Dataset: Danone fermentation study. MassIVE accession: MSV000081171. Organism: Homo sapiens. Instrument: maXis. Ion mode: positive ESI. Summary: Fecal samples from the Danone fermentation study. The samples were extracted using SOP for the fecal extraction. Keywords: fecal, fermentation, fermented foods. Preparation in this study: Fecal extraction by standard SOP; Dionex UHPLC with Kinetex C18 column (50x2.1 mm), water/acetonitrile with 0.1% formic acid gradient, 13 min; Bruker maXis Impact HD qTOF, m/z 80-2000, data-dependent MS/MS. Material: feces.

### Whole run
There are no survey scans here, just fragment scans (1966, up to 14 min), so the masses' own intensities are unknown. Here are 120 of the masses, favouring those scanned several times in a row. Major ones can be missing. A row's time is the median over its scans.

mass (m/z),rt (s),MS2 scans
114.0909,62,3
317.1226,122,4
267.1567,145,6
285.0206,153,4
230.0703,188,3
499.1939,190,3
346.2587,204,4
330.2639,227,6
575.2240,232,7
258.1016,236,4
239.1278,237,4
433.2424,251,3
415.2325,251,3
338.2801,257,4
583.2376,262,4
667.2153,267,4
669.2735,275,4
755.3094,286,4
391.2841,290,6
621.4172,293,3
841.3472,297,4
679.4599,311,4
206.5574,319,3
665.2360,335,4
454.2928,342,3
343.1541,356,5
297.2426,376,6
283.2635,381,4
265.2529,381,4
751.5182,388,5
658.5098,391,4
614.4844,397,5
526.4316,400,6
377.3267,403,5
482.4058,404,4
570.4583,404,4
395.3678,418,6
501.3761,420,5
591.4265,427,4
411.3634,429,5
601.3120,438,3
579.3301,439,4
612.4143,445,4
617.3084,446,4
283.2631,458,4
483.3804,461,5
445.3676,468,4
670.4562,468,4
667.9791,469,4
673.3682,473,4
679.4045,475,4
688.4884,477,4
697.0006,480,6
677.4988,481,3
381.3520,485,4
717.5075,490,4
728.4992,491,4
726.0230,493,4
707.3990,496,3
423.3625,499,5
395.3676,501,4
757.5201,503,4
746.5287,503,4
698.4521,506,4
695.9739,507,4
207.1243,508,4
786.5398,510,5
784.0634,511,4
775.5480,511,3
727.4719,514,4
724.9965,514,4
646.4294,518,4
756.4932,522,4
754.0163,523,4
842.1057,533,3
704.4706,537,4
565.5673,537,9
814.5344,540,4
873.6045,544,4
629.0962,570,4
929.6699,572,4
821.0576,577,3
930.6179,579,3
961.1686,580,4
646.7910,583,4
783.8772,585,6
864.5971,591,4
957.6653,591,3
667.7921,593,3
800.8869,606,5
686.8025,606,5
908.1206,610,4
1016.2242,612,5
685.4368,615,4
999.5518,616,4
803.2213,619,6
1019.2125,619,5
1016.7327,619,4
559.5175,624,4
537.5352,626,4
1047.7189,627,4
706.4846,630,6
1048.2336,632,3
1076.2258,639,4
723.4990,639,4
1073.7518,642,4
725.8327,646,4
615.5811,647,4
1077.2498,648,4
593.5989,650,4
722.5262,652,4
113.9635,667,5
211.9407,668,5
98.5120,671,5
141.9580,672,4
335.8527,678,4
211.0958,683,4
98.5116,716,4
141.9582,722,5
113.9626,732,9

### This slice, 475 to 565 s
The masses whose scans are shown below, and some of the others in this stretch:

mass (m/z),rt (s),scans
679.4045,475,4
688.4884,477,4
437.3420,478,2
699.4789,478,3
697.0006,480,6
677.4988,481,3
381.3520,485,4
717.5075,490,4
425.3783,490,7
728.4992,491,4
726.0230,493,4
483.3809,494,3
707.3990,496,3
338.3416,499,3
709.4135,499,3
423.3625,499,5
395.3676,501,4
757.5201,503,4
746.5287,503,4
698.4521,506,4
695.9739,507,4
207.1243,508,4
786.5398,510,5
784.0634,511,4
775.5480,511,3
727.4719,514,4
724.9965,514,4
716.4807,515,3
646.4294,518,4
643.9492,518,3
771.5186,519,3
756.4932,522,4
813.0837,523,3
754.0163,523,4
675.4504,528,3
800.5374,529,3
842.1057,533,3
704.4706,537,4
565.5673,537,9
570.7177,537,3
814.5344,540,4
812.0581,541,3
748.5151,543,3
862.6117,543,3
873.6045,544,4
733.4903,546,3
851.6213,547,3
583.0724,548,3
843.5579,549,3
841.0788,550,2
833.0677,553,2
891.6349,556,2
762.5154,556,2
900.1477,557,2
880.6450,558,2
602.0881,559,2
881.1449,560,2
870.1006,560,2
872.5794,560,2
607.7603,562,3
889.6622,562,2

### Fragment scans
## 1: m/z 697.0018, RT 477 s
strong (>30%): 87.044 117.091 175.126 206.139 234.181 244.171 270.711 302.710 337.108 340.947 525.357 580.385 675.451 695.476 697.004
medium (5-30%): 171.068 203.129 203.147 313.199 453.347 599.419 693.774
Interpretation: By mass alone: 117.091 C6H13O2+, 87.044 C4H7O2+.

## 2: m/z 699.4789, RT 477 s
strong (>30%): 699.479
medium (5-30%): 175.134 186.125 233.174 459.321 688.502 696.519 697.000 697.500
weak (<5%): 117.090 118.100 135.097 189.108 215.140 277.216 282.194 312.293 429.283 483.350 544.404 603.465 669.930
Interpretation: Tentative composition C40H68NaO8+. Another ion of the same compound would help confirm this.

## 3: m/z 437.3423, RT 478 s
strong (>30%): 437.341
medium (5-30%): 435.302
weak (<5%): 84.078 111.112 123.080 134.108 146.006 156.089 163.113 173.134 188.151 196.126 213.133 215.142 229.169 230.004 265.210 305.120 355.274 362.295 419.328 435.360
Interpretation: Tentative composition C30H45O2+. A better scan would help confirm this.

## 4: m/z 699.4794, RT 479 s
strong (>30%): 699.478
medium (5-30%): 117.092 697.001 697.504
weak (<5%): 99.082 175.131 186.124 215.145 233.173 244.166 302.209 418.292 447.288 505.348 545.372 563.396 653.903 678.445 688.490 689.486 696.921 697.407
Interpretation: Tentative composition C40H68NaO8+. Another ion of the same compound would help confirm this.

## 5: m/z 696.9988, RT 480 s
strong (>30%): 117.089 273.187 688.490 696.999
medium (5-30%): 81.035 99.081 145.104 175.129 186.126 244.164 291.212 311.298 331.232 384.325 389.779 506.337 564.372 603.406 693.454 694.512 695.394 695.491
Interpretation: By mass alone: 99.081 C6H11O+.

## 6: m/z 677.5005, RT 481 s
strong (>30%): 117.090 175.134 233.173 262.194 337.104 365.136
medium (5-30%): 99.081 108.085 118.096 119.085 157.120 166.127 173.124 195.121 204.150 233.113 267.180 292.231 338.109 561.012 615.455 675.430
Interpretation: Tentative composition C40H69O8+. A better scan would help confirm this.

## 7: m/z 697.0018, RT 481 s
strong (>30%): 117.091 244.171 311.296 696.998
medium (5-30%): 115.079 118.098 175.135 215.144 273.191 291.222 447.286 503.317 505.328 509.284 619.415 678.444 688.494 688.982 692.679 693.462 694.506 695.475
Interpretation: By mass alone: 118.098 C4H12N3O+, 117.091 C6H13O2+.

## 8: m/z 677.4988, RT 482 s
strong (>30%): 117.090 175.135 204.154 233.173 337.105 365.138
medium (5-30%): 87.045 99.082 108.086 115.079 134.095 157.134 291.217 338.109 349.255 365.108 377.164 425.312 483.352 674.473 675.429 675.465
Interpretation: Tentative composition C40H69O8+. A better scan would help confirm this.

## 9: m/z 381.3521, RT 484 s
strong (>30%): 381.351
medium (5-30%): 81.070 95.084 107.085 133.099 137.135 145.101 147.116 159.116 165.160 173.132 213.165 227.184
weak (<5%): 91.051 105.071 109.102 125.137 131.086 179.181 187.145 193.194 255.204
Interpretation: Tentative composition C28H45+.

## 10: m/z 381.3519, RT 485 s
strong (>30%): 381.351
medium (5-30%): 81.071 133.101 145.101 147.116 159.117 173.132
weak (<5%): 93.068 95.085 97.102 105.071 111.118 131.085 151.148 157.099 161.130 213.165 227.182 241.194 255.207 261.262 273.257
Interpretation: Likely formula C28H48O2 ([M+H-2H2O]+, ion C28H45+). Class: Steroids and steroid derivatives.
Possible structures for C28H48O2 [M+H-2H2O]+ (probability): 10% CC(C)C(C)CCC(C)C1CCC2C3C(O)C=C4CC(O)CCC4(C)C3CCC12C | 90% other
Assigned peaks: 81.071 C6H9+ | 95.085 C7H11+ | 97.102 C7H13+ | 105.071 C8H9+ | 111.118 C8H15+ | 131.085 C10H11+ | 133.101 C10H13+ | 145.101 C11H13+ | 147.116 C11H15+ | 151.148 C11H19+ | 159.117 C12H15+ | 173.132 C13H17+ | 241.194 C18H25+ loss of C10H20 | 273.257 C20H33+ loss of C8H12 | 381.351 C28H45+ precursor

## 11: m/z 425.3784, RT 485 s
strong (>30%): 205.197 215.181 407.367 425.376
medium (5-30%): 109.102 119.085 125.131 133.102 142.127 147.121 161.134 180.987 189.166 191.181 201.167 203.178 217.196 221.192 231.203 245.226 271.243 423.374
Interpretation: Ion formula C30H49O+; adduct and structure open.

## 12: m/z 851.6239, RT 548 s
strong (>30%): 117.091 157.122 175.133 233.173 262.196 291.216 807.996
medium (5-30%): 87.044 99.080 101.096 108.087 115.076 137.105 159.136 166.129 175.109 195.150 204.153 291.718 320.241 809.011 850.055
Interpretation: By mass alone: 115.076 C6H11O2+, 101.096 C6H13O+, 87.044 C4H7O2+.

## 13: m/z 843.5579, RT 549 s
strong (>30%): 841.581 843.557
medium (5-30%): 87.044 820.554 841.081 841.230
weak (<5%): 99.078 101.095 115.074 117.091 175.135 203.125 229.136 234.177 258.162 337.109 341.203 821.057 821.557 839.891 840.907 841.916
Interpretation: By mass alone: 117.091 C6H13O2+, 87.044 C4H7O2+.

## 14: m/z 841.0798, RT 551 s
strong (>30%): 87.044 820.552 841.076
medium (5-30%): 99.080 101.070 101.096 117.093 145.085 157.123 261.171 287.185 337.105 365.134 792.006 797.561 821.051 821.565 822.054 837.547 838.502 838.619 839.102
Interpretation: By mass alone: 101.096 C6H13O+, 101.070 C4H9N2O+, 87.044 C4H7O2+.

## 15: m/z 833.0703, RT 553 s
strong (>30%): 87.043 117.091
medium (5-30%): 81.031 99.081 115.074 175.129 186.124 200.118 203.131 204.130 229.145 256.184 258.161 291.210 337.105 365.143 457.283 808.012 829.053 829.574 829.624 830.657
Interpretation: By mass alone: 117.091 C6H13O2+, 87.043 C4H7O2+.

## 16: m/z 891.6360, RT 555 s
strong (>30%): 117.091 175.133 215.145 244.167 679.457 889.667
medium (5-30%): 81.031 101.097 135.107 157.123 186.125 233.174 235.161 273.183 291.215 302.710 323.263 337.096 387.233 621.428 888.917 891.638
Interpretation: By mass alone: 117.091 C6H13O2+.

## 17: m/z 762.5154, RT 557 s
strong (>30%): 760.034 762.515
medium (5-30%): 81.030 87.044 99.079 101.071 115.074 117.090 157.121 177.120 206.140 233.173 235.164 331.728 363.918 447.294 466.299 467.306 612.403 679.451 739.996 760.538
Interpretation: By mass alone: 101.071 C4H9N2O+, 87.044 C4H7O2+.

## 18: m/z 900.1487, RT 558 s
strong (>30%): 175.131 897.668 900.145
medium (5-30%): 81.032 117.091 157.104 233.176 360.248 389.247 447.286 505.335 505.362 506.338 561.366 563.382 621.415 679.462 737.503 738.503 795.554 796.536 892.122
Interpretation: By mass alone: 117.091 C6H13O2+.

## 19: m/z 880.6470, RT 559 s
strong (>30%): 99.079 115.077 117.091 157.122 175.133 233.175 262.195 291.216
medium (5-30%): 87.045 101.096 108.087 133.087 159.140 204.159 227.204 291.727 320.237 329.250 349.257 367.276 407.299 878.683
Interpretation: By mass alone: 157.122 C9H17O2+, 101.096 C6H13O+.

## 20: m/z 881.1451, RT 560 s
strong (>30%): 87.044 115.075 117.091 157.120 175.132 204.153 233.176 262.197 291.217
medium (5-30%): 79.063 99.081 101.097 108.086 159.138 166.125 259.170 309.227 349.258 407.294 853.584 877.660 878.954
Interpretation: By mass alone: 117.091 C6H13O2+, 101.097 C6H13O+, 99.081 C6H11O+, 87.044 C4H7O2+.

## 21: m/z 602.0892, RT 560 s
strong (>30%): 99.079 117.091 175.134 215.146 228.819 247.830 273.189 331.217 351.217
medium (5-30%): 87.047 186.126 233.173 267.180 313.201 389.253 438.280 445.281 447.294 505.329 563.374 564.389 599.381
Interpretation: By mass alone: 117.091 C6H13O2+.

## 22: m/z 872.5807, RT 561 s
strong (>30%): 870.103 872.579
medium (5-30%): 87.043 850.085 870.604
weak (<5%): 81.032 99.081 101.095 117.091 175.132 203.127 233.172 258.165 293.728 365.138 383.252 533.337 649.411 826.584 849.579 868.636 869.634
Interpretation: By mass alone: 99.081 C6H11O+, 87.043 C4H7O2+.

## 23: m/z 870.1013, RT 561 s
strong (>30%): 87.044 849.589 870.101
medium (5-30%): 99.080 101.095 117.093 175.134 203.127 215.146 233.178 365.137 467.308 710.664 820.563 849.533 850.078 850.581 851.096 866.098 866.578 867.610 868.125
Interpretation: By mass alone: 99.080 C6H11O+, 87.044 C4H7O2+.

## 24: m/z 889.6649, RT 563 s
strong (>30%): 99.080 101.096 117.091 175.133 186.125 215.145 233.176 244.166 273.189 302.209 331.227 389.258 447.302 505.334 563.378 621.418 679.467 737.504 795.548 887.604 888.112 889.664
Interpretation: No annotation.

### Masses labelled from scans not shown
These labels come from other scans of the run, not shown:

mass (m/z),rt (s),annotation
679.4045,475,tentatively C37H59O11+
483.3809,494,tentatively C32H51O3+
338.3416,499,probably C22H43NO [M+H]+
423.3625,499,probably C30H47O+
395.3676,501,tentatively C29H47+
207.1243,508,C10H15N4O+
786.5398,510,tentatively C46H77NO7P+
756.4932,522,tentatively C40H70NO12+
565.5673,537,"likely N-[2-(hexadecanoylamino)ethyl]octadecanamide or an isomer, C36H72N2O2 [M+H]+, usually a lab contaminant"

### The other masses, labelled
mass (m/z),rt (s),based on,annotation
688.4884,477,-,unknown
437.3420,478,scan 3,tentatively C30H45O2+
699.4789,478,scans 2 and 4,tentatively C40H68NaO8+
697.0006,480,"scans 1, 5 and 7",unknown
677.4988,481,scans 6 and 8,tentatively C40H69O8+
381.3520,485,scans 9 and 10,probably C28H48O2 [M+H-2H2O]+
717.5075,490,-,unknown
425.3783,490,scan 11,probably C30H49O+
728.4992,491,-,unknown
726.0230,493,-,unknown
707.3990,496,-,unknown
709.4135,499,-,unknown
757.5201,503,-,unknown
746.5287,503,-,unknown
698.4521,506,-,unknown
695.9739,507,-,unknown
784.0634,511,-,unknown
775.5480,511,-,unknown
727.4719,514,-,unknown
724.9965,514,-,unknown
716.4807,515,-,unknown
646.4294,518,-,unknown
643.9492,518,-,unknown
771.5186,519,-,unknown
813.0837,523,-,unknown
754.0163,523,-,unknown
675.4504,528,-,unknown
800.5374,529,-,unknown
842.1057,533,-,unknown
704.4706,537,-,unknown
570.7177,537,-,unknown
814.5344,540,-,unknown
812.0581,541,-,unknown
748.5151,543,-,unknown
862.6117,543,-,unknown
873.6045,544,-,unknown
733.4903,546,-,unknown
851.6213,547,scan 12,unknown
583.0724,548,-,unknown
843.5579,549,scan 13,unknown
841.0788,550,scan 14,unknown
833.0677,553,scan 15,unknown
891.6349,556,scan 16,unknown
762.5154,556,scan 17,unknown
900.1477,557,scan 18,unknown
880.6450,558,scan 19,unknown
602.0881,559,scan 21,unknown
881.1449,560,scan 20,unknown
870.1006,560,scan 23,unknown
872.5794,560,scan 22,unknown
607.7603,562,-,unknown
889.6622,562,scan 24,unknown